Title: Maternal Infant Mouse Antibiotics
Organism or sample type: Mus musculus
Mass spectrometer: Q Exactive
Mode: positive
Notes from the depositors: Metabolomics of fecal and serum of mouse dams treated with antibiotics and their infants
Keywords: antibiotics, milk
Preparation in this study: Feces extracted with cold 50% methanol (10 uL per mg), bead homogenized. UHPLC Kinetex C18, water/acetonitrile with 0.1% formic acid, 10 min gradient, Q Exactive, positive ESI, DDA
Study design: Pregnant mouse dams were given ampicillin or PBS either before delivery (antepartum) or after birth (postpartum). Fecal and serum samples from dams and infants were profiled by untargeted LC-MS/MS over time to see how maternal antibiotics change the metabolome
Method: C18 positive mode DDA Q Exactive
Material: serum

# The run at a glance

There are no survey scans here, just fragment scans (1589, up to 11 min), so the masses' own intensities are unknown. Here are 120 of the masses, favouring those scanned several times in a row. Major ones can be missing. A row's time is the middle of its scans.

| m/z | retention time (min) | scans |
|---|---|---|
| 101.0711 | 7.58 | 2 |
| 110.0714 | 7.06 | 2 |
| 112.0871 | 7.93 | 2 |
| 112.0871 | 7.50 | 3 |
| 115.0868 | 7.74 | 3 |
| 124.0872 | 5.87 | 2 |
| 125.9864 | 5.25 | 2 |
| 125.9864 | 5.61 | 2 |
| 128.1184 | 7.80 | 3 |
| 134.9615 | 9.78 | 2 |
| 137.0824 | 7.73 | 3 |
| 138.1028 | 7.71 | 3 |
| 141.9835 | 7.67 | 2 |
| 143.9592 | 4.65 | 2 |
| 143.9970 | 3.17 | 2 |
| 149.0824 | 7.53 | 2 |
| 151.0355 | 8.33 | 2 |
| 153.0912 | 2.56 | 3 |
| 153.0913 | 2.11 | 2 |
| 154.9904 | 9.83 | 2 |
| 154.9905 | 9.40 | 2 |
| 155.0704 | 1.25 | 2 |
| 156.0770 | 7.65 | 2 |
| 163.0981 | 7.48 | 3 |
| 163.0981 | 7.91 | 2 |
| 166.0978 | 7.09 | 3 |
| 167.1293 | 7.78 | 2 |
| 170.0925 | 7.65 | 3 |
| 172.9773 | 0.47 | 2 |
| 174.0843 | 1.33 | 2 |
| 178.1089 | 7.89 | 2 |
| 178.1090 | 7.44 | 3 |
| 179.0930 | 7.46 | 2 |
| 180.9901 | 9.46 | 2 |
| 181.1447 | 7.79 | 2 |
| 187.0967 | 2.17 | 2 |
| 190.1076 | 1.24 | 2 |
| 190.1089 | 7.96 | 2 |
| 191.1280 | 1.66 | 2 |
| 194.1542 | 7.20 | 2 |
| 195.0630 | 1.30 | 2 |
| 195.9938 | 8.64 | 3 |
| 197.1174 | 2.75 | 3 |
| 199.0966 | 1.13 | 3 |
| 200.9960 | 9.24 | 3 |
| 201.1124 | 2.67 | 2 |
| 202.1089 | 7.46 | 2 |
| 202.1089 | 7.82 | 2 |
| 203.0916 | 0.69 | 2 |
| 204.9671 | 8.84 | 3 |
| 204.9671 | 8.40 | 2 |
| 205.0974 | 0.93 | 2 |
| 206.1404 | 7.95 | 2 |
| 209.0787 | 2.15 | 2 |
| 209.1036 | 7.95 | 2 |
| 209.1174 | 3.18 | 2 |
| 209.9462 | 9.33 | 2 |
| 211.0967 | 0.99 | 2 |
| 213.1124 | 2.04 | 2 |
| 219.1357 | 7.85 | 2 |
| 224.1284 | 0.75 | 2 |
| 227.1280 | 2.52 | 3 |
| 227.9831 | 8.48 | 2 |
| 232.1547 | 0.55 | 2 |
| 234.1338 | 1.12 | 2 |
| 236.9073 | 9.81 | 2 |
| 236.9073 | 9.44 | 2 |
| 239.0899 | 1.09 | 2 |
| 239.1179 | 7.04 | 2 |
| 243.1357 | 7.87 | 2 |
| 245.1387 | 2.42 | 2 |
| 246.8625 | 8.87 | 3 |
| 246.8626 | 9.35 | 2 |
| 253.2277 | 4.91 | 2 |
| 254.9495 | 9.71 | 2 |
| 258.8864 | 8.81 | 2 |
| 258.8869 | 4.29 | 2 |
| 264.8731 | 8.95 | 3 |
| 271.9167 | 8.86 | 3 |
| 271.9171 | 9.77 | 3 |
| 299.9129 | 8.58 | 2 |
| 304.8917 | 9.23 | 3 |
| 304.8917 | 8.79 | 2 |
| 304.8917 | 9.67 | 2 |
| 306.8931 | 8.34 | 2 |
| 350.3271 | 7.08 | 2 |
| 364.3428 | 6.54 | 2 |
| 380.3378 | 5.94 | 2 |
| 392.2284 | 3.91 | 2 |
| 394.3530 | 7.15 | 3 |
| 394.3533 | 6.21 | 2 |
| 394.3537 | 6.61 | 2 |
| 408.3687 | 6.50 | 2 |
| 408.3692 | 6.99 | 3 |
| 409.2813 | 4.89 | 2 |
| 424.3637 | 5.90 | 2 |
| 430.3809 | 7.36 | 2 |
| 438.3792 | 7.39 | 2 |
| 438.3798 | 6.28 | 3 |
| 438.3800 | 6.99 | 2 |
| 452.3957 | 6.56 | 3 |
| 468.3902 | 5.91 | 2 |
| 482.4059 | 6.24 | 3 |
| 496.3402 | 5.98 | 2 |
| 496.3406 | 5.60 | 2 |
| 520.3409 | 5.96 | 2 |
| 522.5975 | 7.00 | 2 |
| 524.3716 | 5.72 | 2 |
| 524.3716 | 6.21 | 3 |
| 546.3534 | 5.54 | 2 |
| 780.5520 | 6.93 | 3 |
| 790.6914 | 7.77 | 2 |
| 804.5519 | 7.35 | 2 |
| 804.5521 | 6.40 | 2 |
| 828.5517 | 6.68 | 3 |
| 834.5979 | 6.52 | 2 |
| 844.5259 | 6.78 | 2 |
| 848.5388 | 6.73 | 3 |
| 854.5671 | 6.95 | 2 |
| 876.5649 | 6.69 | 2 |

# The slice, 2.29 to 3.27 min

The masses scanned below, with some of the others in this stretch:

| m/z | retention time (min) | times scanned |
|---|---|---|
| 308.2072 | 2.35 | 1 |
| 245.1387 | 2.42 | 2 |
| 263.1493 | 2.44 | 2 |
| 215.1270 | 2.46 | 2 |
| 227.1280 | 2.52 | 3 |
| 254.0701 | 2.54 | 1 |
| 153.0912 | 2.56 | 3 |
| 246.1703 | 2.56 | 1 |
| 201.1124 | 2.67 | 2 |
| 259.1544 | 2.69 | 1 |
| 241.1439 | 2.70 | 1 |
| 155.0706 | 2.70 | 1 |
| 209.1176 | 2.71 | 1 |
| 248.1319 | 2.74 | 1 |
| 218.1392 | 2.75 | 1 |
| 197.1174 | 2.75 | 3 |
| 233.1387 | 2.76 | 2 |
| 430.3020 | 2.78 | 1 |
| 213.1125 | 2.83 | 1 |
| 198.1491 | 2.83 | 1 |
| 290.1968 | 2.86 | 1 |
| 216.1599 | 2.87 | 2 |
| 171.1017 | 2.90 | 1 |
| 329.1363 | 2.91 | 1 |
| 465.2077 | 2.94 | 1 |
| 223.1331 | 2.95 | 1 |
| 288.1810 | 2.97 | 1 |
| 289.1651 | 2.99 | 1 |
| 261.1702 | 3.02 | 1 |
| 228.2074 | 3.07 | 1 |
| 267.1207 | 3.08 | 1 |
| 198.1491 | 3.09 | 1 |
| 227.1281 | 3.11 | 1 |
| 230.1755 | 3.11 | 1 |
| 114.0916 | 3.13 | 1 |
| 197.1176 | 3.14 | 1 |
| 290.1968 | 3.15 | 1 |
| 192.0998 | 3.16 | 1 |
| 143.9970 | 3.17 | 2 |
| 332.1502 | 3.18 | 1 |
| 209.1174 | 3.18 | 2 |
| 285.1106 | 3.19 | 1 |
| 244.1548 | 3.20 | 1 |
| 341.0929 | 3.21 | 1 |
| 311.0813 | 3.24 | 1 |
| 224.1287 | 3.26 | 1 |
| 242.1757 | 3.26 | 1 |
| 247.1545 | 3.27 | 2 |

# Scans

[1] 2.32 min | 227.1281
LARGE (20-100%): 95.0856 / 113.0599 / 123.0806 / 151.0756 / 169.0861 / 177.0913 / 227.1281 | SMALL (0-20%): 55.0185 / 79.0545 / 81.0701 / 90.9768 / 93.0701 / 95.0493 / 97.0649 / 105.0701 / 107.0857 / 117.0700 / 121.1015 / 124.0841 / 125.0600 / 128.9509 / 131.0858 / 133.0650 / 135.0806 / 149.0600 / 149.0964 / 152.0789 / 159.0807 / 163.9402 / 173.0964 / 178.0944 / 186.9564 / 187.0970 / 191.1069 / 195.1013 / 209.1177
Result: Composition C12H19O4+; not identified further.
Fragment ions: 55.0185: C3H3O+ loss of C9H16O3; 79.0545: C6H7+ loss of C6H12O4; 81.0701: C6H9+ loss of C6H10O4; 93.0701: C7H9+ loss of C5H10O4; 95.0493: C6H7O+ loss of C6H12O3; 95.0856: C7H11+ loss of C5H8O4; 97.0649: C6H9O+ loss of C6H10O3; 105.0701: C8H9+ loss of C4H10O4; 107.0857: C8H11+ loss of C4H8O4; 113.0599: C6H9O2+ loss of C6H10O2; 117.0700: C9H9+; 121.1015: C9H13+ loss of C3H6O4; 123.0806: C8H11O+ loss of C4H8O3; 125.0600: C7H9O2+ loss of C5H10O2; 131.0858: C10H11+; 133.0650: C9H9O+; 135.0806: C9H11O+ loss of C3H8O3; 149.0600: C9H9O2+; 149.0964: C10H13O+ loss of C2H6O3; 151.0756: C9H11O2+ loss of C3H8O2; 159.0807: C11H11O+; 169.0861: C9H13O3+ loss of C3H6O; 173.0964: C12H13O+ loss of 3 H2O; 177.0913: C11H13O2+; 187.0970: C9H15O4+ loss of C3H4; 191.1069: C12H15O2+ loss of 2 H2O; 195.1013: C11H15O3+ loss of CH4O; 209.1177: C12H17O3+ loss of H2O; 227.1281: C12H19O4+ precursor

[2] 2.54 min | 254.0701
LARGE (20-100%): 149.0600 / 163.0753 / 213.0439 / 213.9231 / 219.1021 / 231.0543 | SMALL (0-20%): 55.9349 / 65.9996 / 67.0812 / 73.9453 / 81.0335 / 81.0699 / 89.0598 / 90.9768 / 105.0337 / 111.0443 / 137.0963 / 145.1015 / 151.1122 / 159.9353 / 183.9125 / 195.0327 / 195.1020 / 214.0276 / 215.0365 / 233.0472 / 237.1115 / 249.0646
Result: Low-mass fragments fit 137.0963 C9H13O+, 111.0443 C6H7O2+, 89.0598 C4H9O2+, 81.0699 C6H9+, 81.0335 C5H5O+.

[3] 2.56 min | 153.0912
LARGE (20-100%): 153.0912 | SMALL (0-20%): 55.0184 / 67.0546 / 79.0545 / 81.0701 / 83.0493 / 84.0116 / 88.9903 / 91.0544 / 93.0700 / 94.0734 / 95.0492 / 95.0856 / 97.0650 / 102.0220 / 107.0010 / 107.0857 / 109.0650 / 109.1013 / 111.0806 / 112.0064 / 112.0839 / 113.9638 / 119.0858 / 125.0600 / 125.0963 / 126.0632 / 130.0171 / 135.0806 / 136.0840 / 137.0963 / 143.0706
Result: Composition C9H13O2+; not identified further.
Fragment ions: 55.0184: C3H3O+ loss of C6H10O; 67.0546: C5H7+ loss of C4H6O2; 79.0545: C6H7+ loss of C3H6O2; 81.0701: C6H9+ loss of C3H4O2; 83.0493: C5H7O+ loss of C4H6O; 91.0544: C7H7+ loss of C2H6O2; 93.0700: C7H9+ loss of C2H4O2; 95.0492: C6H7O+ loss of C3H6O; 95.0856: C7H11+ loss of C2H2O2; 97.0650: C6H9O+ loss of C3H4O; 107.0857: C8H11+ loss of CH2O2; 109.0650: C7H9O+ loss of C2H4O; 109.1013: C8H13+ loss of CO2; 111.0806: C7H11O+ loss of C2H2O; 125.0600: C7H9O2+ loss of C2H4; 125.0963: C8H13O+ loss of CO; 135.0806: C9H11O+ loss of H2O; 153.0912: C9H13O2+ precursor

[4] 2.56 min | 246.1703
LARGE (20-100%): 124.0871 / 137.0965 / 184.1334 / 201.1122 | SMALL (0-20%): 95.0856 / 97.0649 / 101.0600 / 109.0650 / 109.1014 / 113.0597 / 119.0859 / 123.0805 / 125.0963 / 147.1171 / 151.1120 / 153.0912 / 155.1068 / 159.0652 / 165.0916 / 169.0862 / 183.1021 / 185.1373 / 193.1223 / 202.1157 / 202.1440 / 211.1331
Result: Composition C12H24NO4+; not identified further.
Fragment ions: 95.0856: C7H11+ loss of C5H13NO4; 97.0649: C6H9O+ loss of C6H15NO3; 101.0600: C5H9O2+ loss of C7H15NO2; 109.0650: C7H9O+; 109.1014: C8H13+ loss of C4H11NO4; 113.0597: C6H9O2+ loss of C6H15NO2; 119.0859: C9H11+; 123.0805: C8H11O+; 125.0963: C8H13O+ loss of C4H11NO3; 137.0965: C9H13O+; 147.1171: C11H15+; 151.1120: C10H15O+; 153.0912: C9H13O2+; 155.1068: C9H15O2+ loss of C3H9NO2; 159.0652: C7H11O4+ loss of C5H13N; 165.0916: C10H13O2+; 169.0862: C9H13O3+; 183.1021: C10H15O3+; 184.1334: C10H18NO2+ loss of C2H6O2; 193.1223: C12H17O2+ loss of 2 H2O + NH3; 201.1122: C10H17O4+ loss of C2H7N; 202.1440: C10H20NO3+ loss of C2H4O; 211.1331: C12H19O3+ loss of H2O + NH3

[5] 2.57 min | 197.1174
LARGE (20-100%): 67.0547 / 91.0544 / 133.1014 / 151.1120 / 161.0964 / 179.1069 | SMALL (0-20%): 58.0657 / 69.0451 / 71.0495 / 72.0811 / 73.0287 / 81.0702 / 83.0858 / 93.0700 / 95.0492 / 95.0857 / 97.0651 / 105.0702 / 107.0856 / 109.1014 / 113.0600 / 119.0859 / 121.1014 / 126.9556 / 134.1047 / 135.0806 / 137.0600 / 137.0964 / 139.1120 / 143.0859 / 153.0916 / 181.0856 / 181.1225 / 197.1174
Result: Composition C11H17O3+; not identified further.
Fragment ions: 67.0547: C5H7+ loss of C6H10O3; 71.0495: C4H7O+ loss of C7H10O2; 73.0287: C3H5O2+ loss of C8H12O; 81.0702: C6H9+ loss of C5H8O3; 83.0858: C6H11+ loss of C5H6O3; 91.0544: C7H7+ loss of C4H10O3; 93.0700: C7H9+ loss of C4H8O3; 95.0492: C6H7O+ loss of C5H10O2; 95.0857: C7H11+ loss of C4H6O3; 97.0651: C6H9O+ loss of C5H8O2; 105.0702: C8H9+ loss of C3H8O3; 107.0856: C8H11+ loss of C3H6O3; 109.1014: C8H13+ loss of C3H4O3; 113.0600: C6H9O2+ loss of C5H8O; 119.0859: C9H11+ loss of C2H6O3; 121.1014: C9H13+ loss of C2H4O3; 133.1014: C10H13+ loss of CH2O2 + H2O; 135.0806: C9H11O+ loss of C2H6O2; 137.0600: C8H9O2+ loss of C3H8O; 137.0964: C9H13O+ loss of C2H4O2; 139.1120: C9H15O+ loss of C2H2O2; 143.0859: C11H11+ loss of 3 H2O; 151.1120: C10H15O+ loss of CH2O2; 153.0916: C9H13O2+ loss of C2H4O; 161.0964: C11H13O+ loss of 2 H2O; 179.1069: C11H15O2+ loss of H2O; 181.0856: C10H13O3+ loss of CH4; 197.1174: C11H17O3+ precursor
Candidates for C11H16O3 [M+H]+, with the chance of each: 0.26 Loliolide, CC1(C)CC(O)CC2(C)OC(=O)C=C12; 0.04 1-oxacyclododec-9-ene-2,12-dione, O=C1CC=CCCCCCCC(=O)O1; 0.70 none of these

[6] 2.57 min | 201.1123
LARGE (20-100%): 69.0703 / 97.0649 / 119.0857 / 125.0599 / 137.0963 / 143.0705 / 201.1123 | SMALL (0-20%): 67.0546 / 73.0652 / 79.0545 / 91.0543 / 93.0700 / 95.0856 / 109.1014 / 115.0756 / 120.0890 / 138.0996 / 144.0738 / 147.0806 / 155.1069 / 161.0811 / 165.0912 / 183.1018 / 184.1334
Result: Composition C10H17O4+; not identified further. Possibly formed in the source.
Fragment ions: 67.0546: C5H7+ loss of C5H10O4; 69.0703: C5H9+ loss of C5H8O4; 73.0652: C4H9O+ loss of C6H8O3; 79.0545: C6H7+ loss of C4H10O4; 91.0543: C7H7+; 93.0700: C7H9+ loss of C3H8O4; 95.0856: C7H11+ loss of C3H6O4; 97.0649: C6H9O+ loss of C4H8O3; 109.1014: C8H13+ loss of C2H4O4; 115.0756: C6H11O2+ loss of C4H6O2; 119.0857: C9H11+; 125.0599: C7H9O2+ loss of C3H8O2; 137.0963: C9H13O+ loss of CH2O2 + H2O; 143.0705: C7H11O3+ loss of C3H6O; 147.0806: C10H11O+ loss of 3 H2O; 155.1069: C9H15O2+ loss of CH2O2; 161.0811: C7H13O4+ loss of C3H4; 165.0912: C10H13O2+ loss of 2 H2O; 183.1018: C10H15O3+ loss of H2O; 201.1123: C10H17O4+ precursor

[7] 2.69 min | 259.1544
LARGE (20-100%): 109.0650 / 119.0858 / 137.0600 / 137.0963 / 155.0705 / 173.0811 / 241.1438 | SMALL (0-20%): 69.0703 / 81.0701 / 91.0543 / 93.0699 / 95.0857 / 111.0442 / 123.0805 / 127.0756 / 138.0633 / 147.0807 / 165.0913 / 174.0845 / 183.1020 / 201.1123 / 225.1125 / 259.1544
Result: Composition C13H23O5+; not identified further.
Fragment ions: 69.0703: C5H9+ loss of C8H14O5; 81.0701: C6H9+ loss of C7H14O5; 91.0543: C7H7+; 93.0699: C7H9+ loss of C6H14O5; 95.0857: C7H11+ loss of C6H12O5; 109.0650: C7H9O+ loss of C6H14O4; 111.0442: C6H7O2+ loss of C7H16O3; 119.0858: C9H11+; 123.0805: C8H11O+ loss of C5H12O4; 127.0756: C7H11O2+ loss of C6H12O3; 137.0600: C8H9O2+; 137.0963: C9H13O+ loss of C4H10O4; 147.0807: C10H11O+; 155.0705: C8H11O3+ loss of C5H12O2; 165.0913: C10H13O2+; 173.0811: C8H13O4+ loss of C5H10O; 183.1020: C10H15O3+ loss of C3H8O2; 201.1123: C10H17O4+ loss of C3H6O; 225.1125: C12H17O4+; 241.1438: C13H21O4+ loss of H2O; 259.1544: C13H23O5+ precursor

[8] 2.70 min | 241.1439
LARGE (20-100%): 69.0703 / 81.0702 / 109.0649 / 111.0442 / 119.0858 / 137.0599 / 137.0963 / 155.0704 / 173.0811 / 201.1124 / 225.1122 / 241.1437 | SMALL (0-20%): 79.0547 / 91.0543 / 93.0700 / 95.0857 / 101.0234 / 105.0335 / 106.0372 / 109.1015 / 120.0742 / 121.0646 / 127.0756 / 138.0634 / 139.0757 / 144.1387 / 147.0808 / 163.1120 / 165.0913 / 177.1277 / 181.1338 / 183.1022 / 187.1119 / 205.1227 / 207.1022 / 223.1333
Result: Composition C13H21O4+; not identified further.
Fragment ions: 69.0703: C5H9+ loss of C8H12O4; 79.0547: C6H7+ loss of C7H14O4; 81.0702: C6H9+ loss of C7H12O4; 91.0543: C7H7+ loss of C6H14O4; 93.0700: C7H9+ loss of C6H12O4; 95.0857: C7H11+ loss of C6H10O4; 101.0234: C4H5O3+ loss of C9H16O; 105.0335: C7H5O+; 109.0649: C7H9O+ loss of C6H12O3; 109.1015: C8H13+ loss of C5H8O4; 111.0442: C6H7O2+ loss of C7H14O2; 119.0858: C9H11+ loss of C4H10O4; 121.0646: C8H9O+ loss of C5H12O3; 127.0756: C7H11O2+ loss of C6H10O2; 137.0599: C8H9O2+ loss of C5H12O2; 137.0963: C9H13O+ loss of C4H8O3; 139.0757: C8H11O2+ loss of C5H10O2; 147.0808: C10H11O+; 155.0704: C8H11O3+ loss of C5H10O; 163.1120: C11H15O+ loss of C2H6O3; 165.0913: C10H13O2+ loss of C3H8O2; 173.0811: C8H13O4+ loss of C5H8; 177.1277: C12H17O+ loss of CH2O2 + H2O; 183.1022: C10H15O3+ loss of C3H6O; 187.1119: C13H15O+ loss of 3 H2O; 201.1124: C10H17O4+ loss of C3H4; 205.1227: C13H17O2+ loss of 2 H2O; 207.1022: C12H15O3+; 223.1333: C13H19O3+ loss of H2O; 225.1122: C12H17O4+ loss of CH4; 241.1437: C13H21O4+ precursor

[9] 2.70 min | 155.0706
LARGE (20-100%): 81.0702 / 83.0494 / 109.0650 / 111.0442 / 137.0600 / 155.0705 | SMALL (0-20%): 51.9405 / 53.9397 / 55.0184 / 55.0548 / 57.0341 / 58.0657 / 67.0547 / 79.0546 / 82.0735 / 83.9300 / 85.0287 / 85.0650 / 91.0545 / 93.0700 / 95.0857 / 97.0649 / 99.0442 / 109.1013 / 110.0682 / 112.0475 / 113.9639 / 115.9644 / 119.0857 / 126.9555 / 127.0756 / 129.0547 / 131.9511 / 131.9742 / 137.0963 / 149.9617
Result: Composition C8H11O3+; not identified further.
Fragment ions: 55.0184: C3H3O+ loss of C5H8O2; 55.0548: C4H7+ loss of C4H4O3; 57.0341: C3H5O+ loss of C5H6O2; 67.0547: C5H7+ loss of C3H4O3; 79.0546: C6H7+ loss of C2H4O3; 81.0702: C6H9+ loss of C2H2O3; 83.0494: C5H7O+ loss of C3H4O2; 85.0287: C4H5O2+ loss of C4H6O; 85.0650: C5H9O+ loss of C3H2O2; 91.0545: C7H7+ loss of CH2O2 + H2O; 93.0700: C7H9+ loss of CH2O3; 97.0649: C6H9O+ loss of C2H2O2; 99.0442: C5H7O2+ loss of C3H4O; 109.0650: C7H9O+ loss of CH2O2; 111.0442: C6H7O2+ loss of C2H4O; 127.0756: C7H11O2+ loss of CO; 129.0547: C6H9O3+ loss of C2H2; 137.0600: C8H9O2+ loss of H2O; 155.0705: C8H11O3+ precursor

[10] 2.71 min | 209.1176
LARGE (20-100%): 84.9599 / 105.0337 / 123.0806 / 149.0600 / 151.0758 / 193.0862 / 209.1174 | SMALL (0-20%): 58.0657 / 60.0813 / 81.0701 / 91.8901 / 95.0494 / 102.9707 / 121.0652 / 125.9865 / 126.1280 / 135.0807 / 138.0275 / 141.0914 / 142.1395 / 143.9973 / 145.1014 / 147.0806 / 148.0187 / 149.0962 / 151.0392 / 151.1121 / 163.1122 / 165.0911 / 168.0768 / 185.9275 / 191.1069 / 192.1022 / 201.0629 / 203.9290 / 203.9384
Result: Composition C12H17O3+; not identified further.
Fragment ions: 81.0701: C6H9+ loss of C6H8O3; 95.0494: C6H7O+ loss of C6H10O2; 105.0337: C7H5O+ loss of C5H12O2; 121.0652: C8H9O+ loss of C4H8O2; 123.0806: C8H11O+ loss of C4H6O2; 135.0807: C9H11O+ loss of C3H6O2; 141.0914: C8H13O2+ loss of C4H4O; 145.1014: C11H13+ loss of CH2O2 + H2O; 147.0806: C10H11O+ loss of C2H6O2; 149.0600: C9H9O2+ loss of C3H8O; 149.0962: C10H13O+ loss of C2H4O2; 151.0392: C8H7O3+ loss of C4H10; 151.0758: C9H11O2+ loss of C3H6O; 151.1121: C10H15O+ loss of C2H2O2; 163.1122: C11H15O+ loss of CH2O2; 165.0911: C10H13O2+ loss of C2H4O; 191.1069: C12H15O2+ loss of H2O; 193.0862: C11H13O3+ loss of CH4; 209.1174: C12H17O3+ precursor

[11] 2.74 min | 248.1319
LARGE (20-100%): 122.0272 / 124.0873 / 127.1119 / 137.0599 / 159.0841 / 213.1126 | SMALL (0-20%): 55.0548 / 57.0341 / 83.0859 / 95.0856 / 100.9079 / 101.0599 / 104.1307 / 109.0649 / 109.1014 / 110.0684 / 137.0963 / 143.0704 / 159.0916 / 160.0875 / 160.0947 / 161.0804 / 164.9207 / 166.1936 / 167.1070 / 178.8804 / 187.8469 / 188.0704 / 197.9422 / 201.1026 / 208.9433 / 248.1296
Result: Ion C11H22NO3S+, likely [M+H]+ of C11H21NO3S; structure open. This scan alone may not settle the call.
Fragment ions: 55.0548: C4H7+ loss of C7H15NO3S; 57.0341: C3H5O+ loss of C8H17NO2S; 83.0859: C6H11+ loss of C5H11NO3S; 95.0856: C7H11+ loss of C4H11NO3S; 101.0599: C5H9O2+ loss of C6H13NOS; 109.0649: C7H9O+; 109.1014: C8H13+ loss of C3H9NO3S; 122.0272: C3H8NO2S+ loss of C8H14O; 127.1119: C8H15O+ loss of C3H7NO2S; 137.0599: C8H9O2+; 137.0963: C9H13O+; 143.0704: C7H11O3+ loss of C4H11NS; 159.0841: C8H15OS+ loss of C3H7NO2; 167.1070: C10H15O2+; 248.1296: C11H22NO3S+ precursor

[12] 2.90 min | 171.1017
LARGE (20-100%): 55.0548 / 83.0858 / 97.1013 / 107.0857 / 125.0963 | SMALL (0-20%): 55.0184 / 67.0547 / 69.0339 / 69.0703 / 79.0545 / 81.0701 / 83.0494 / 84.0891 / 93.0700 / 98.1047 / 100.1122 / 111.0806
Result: Composition C9H15O3+; not identified further. Likely class: Lactones.
Fragment ions: 55.0184: C3H3O+ loss of C6H12O2; 55.0548: C4H7+ loss of C5H8O3; 67.0547: C5H7+ loss of C4H8O3; 69.0339: C4H5O+ loss of C5H10O2; 69.0703: C5H9+ loss of C4H6O3; 79.0545: C6H7+ loss of C3H8O3; 81.0701: C6H9+ loss of C3H6O3; 83.0494: C5H7O+ loss of C4H8O2; 83.0858: C6H11+ loss of C3H4O3; 93.0700: C7H9+ loss of C2H6O3; 97.1013: C7H13+ loss of C2H2O3; 107.0857: C8H11+ loss of CH2O2 + H2O; 111.0806: C7H11O+ loss of C2H4O2; 125.0963: C8H13O+ loss of CH2O2

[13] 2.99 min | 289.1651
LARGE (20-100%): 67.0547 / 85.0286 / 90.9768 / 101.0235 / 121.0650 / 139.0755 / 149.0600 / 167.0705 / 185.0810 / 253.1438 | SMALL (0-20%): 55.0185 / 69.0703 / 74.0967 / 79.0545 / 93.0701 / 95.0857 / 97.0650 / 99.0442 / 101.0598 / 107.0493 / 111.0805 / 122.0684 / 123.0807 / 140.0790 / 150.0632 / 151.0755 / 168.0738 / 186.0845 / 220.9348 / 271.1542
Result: Ion C14H25O6+, likely [M+H]+ of C14H24O6; structure open.
Fragment ions: 55.0185: C3H3O+; 67.0547: C5H7+; 69.0703: C5H9+; 79.0545: C6H7+; 85.0286: C4H5O2+; 93.0701: C7H9+ loss of C7H16O6; 95.0857: C7H11+ loss of C7H14O6; 97.0650: C6H9O+ loss of C8H16O5; 99.0442: C5H7O2+ loss of C9H18O4; 101.0235: C4H5O3+ loss of C10H20O3; 101.0598: C5H9O2+ loss of C9H16O4; 107.0493: C7H7O+; 111.0805: C7H11O+ loss of C7H14O5; 121.0650: C8H9O+; 123.0807: C8H11O+ loss of C6H14O5; 139.0755: C8H11O2+ loss of C6H14O4; 149.0600: C9H9O2+; 151.0755: C9H11O2+; 185.0810: C9H13O4+ loss of C5H12O2; 253.1438: C14H21O4+ loss of 2 H2O; 271.1542: C14H23O5+ loss of H2O

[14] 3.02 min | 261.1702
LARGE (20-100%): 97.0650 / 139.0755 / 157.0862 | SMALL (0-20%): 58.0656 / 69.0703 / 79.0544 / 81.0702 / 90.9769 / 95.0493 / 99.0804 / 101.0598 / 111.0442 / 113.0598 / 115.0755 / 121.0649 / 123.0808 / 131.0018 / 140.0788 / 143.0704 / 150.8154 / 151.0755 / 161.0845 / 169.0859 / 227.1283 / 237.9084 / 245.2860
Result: Ranked ion formulas (unconfirmed): C13H25O5+, score 0.63. If right, neutral C13H24O5, [M+H]+. Assuming C13H25O5+: peaks explained: 227.1283 C12H19O4+, 157.0862 C8H13O3+, 143.0704 C7H11O3+, 139.0755 C8H11O2+, 123.0808 C8H11O+, 121.0649 C8H9O+, 115.0755 C6H11O2+, 113.0598 C6H9O2+, 111.0442 C6H7O2+, 101.0598 C5H9O2+, 99.0804 C6H11O+, 97.0650 C6H9O+, 95.0493 C6H7O+, 81.0702 C6H9+, 79.0544 C6H7+, 69.0703 C5H9+.

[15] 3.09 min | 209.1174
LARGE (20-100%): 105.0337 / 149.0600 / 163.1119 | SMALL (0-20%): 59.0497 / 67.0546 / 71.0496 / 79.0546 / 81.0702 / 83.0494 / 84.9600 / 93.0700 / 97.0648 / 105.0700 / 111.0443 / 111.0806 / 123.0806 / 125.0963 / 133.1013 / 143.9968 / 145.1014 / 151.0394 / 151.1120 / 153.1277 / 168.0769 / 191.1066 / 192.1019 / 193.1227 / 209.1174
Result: Composition C12H17O3+; not identified further.
Fragment ions: 59.0497: C3H7O+ loss of C9H10O2; 67.0546: C5H7+ loss of C7H10O3; 71.0496: C4H7O+ loss of C8H10O2; 79.0546: C6H7+ loss of C6H10O3; 81.0702: C6H9+ loss of C6H8O3; 83.0494: C5H7O+ loss of C7H10O2; 93.0700: C7H9+ loss of C5H8O3; 97.0648: C6H9O+ loss of C6H8O2; 105.0337: C7H5O+ loss of C5H12O2; 105.0700: C8H9+ loss of C4H8O3; 111.0443: C6H7O2+ loss of C6H10O; 111.0806: C7H11O+ loss of C5H6O2; 123.0806: C8H11O+ loss of C4H6O2; 125.0963: C8H13O+ loss of C4H4O2; 133.1013: C10H13+ loss of C2H4O3; 145.1014: C11H13+ loss of CH2O2 + H2O; 149.0600: C9H9O2+ loss of C3H8O; 151.0394: C8H7O3+ loss of C4H10; 151.1120: C10H15O+ loss of C2H2O2; 153.1277: C10H17O+ loss of C2O2; 163.1119: C11H15O+ loss of CH2O2; 191.1066: C12H15O2+ loss of H2O; 209.1174: C12H17O3+ precursor

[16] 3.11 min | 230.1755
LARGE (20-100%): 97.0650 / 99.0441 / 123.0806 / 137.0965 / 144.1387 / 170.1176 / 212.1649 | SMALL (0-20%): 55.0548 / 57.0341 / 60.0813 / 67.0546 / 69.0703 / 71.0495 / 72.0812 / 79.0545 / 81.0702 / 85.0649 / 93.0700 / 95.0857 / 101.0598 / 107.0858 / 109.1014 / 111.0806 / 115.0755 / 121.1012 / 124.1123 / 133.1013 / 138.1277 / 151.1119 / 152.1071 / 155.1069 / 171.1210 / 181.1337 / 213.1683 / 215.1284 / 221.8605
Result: Composition C12H24NO3+; not identified further.
Fragment ions: 55.0548: C4H7+ loss of C8H17NO3; 57.0341: C3H5O+ loss of C9H19NO2; 67.0546: C5H7+ loss of C7H17NO3; 69.0703: C5H9+ loss of C7H15NO3; 71.0495: C4H7O+ loss of C8H17NO2; 79.0545: C6H7+; 81.0702: C6H9+ loss of C6H15NO3; 85.0649: C5H9O+ loss of C7H15NO2; 93.0700: C7H9+; 95.0857: C7H11+ loss of C5H13NO3; 97.0650: C6H9O+ loss of C6H15NO2; 99.0441: C5H7O2+ loss of C7H17NO; 101.0598: C5H9O2+ loss of C7H15NO; 107.0858: C8H11+; 109.1014: C8H13+ loss of C4H11NO3; 111.0806: C7H11O+ loss of C5H13NO2; 115.0755: C6H11O2+ loss of C6H13NO; 121.1012: C9H13+; 123.0806: C8H11O+; 133.1013: C10H13+; 137.0965: C9H13O+; 151.1119: C10H15O+; 152.1071: C9H14NO+; 155.1069: C9H15O2+ loss of C3H9NO; 170.1176: C9H16NO2+ loss of C3H8O; 212.1649: C12H22NO2+ loss of H2O

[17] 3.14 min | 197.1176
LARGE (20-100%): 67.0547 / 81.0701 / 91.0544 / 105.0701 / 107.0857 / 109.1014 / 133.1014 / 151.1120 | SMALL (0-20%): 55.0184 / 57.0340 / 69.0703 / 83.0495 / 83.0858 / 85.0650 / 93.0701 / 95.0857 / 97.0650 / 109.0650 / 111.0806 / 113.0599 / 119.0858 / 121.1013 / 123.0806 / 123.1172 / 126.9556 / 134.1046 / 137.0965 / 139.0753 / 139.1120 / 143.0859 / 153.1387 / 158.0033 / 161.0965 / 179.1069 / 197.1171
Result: Composition C11H17O3+; not identified further.
Fragment ions: 55.0184: C3H3O+ loss of C8H14O2; 57.0340: C3H5O+ loss of C8H12O2; 67.0547: C5H7+ loss of C6H10O3; 69.0703: C5H9+ loss of C6H8O3; 81.0701: C6H9+ loss of C5H8O3; 83.0495: C5H7O+ loss of C6H10O2; 83.0858: C6H11+ loss of C5H6O3; 85.0650: C5H9O+ loss of C6H8O2; 91.0544: C7H7+ loss of C4H10O3; 93.0701: C7H9+ loss of C4H8O3; 95.0857: C7H11+ loss of C4H6O3; 97.0650: C6H9O+ loss of C5H8O2; 105.0701: C8H9+ loss of C3H8O3; 107.0857: C8H11+ loss of C3H6O3; 109.0650: C7H9O+ loss of C4H8O2; 109.1014: C8H13+ loss of C3H4O3; 111.0806: C7H11O+ loss of C4H6O2; 113.0599: C6H9O2+ loss of C5H8O; 119.0858: C9H11+ loss of C2H6O3; 121.1013: C9H13+ loss of C2H4O3; 123.0806: C8H11O+ loss of C3H6O2; 123.1172: C9H15+ loss of C2H2O3; 133.1014: C10H13+ loss of CH2O2 + H2O; 137.0965: C9H13O+ loss of C2H4O2; 139.0753: C8H11O2+ loss of C3H6O; 139.1120: C9H15O+ loss of C2H2O2; 143.0859: C11H11+ loss of 3 H2O; 151.1120: C10H15O+ loss of CH2O2; 161.0965: C11H13O+ loss of 2 H2O; 179.1069: C11H15O2+ loss of H2O; 197.1171: C11H17O3+ precursor
Candidates for C11H16O3 [M+H]+, with the chance of each: 0.27 Loliolide, CC1(C)CC(O)CC2(C)OC(=O)C=C12; 0.04 1-oxacyclododec-9-ene-2,12-dione, O=C1CC=CCCCCCCC(=O)O1; 0.69 none of these

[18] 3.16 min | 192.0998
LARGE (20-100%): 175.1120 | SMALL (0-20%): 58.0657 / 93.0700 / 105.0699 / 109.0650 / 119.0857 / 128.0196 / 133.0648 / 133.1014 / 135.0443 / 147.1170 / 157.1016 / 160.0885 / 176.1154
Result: Low-mass fragments fit 58.0657 C3H8N+.

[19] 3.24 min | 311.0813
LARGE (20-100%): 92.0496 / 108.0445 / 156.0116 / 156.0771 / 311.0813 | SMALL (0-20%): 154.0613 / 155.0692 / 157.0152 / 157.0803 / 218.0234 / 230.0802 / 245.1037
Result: [M+H]+, C12H14N4O4S, COc1cc(NS(=O)(=O)c2ccc(N)cc2)nc(OC)n1, Sulfadimethoxine [level 2] The isomer Sulfadoxine (COc1ncnc(NS(=O)(=O)c2ccc(N)cc2)c1OC) fits about as well.
Fragment ions: 92.0496: C6H6N+; 108.0445: C6H6NO+; 154.0613: C6H8N3O2+ loss of C6H7NO2S; 156.0116: C6H6NO2S+ loss of C6H9N3O2; 156.0771: C6H10N3O2+ loss of C6H5NO2S; 218.0234: C6H8N3O4S+ loss of C6H7N; 245.1037: C12H13N4O2+ loss of H2O2S; 311.0813: C12H15N4O4S+ precursor

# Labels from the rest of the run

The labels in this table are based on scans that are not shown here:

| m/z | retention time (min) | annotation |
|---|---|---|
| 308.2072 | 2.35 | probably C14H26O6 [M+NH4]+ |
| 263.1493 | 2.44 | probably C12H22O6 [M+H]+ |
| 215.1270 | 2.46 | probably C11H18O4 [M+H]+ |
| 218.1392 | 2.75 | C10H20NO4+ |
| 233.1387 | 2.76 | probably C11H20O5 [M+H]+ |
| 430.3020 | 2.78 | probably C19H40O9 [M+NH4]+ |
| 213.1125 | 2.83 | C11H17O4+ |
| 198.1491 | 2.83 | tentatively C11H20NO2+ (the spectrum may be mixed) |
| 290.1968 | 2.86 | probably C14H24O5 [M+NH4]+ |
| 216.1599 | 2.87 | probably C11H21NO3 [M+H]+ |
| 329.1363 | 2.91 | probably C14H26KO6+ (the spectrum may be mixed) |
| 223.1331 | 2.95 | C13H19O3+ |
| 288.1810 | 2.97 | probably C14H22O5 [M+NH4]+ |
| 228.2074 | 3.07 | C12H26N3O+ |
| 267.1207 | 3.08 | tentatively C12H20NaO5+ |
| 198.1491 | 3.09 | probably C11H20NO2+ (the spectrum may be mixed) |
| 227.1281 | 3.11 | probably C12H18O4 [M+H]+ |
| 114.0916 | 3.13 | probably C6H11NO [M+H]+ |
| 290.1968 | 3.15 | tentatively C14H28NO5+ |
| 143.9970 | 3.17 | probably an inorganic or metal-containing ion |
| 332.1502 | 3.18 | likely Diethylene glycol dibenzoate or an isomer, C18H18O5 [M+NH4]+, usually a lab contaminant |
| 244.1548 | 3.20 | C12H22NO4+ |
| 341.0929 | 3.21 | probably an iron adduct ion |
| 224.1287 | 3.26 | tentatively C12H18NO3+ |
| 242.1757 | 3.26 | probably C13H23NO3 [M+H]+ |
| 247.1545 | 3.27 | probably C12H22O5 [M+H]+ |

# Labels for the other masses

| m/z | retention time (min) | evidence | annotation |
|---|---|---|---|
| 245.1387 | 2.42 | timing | probably [M+H-H2O]+ of the molecule that gives 263.1493 (C12H22O6) |
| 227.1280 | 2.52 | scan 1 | C12H19O4+ |
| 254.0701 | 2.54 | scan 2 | unknown |
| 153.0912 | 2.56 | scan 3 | C9H13O2+ |
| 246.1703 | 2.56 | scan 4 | C12H24NO4+ |
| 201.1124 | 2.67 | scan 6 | C10H17O4+ |
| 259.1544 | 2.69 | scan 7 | C13H23O5+ |
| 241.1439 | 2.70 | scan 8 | C13H21O4+ |
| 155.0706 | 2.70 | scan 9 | C8H11O3+ |
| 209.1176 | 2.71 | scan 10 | C12H17O3+ |
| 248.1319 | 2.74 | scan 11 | probably C11H21NO3S [M+H]+ |
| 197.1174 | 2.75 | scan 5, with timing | probably [M+H-2H2O]+ of the molecule that gives 233.1387 (C11H20O5) |
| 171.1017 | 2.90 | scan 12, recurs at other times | C9H15O3+ (perhaps background, or a peak's tail) |
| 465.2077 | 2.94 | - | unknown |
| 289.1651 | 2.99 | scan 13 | probably C14H24O6 [M+H]+ |
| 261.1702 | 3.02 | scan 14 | unknown |
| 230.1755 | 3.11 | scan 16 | C12H24NO3+ |
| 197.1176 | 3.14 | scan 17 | C11H17O3+ |
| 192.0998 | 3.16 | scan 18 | unknown |
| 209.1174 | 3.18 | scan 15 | C12H17O3+ |
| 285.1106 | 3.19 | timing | probably [M+K]+ of the molecule that gives 247.1545 (C12H22O5) |
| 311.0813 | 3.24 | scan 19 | putatively Sulfadimethoxine or an isomer, C12H14N4O4S [M+H]+, often an added standard |

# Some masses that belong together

- At 2.44 min, 2 masses probably come from one molecule, C12H22O6: 263.1493 [M+H]+ and 245.1387 [M+H-H2O]+.
- At 2.76 min, 2 masses probably come from one molecule, C11H20O5: 233.1387 [M+H]+ and 197.1174 [M+H-2H2O]+.
- At 3.27 min, 2 masses probably come from one molecule, C12H22O5: 247.1545 [M+H]+ and 285.1106 [M+K]+.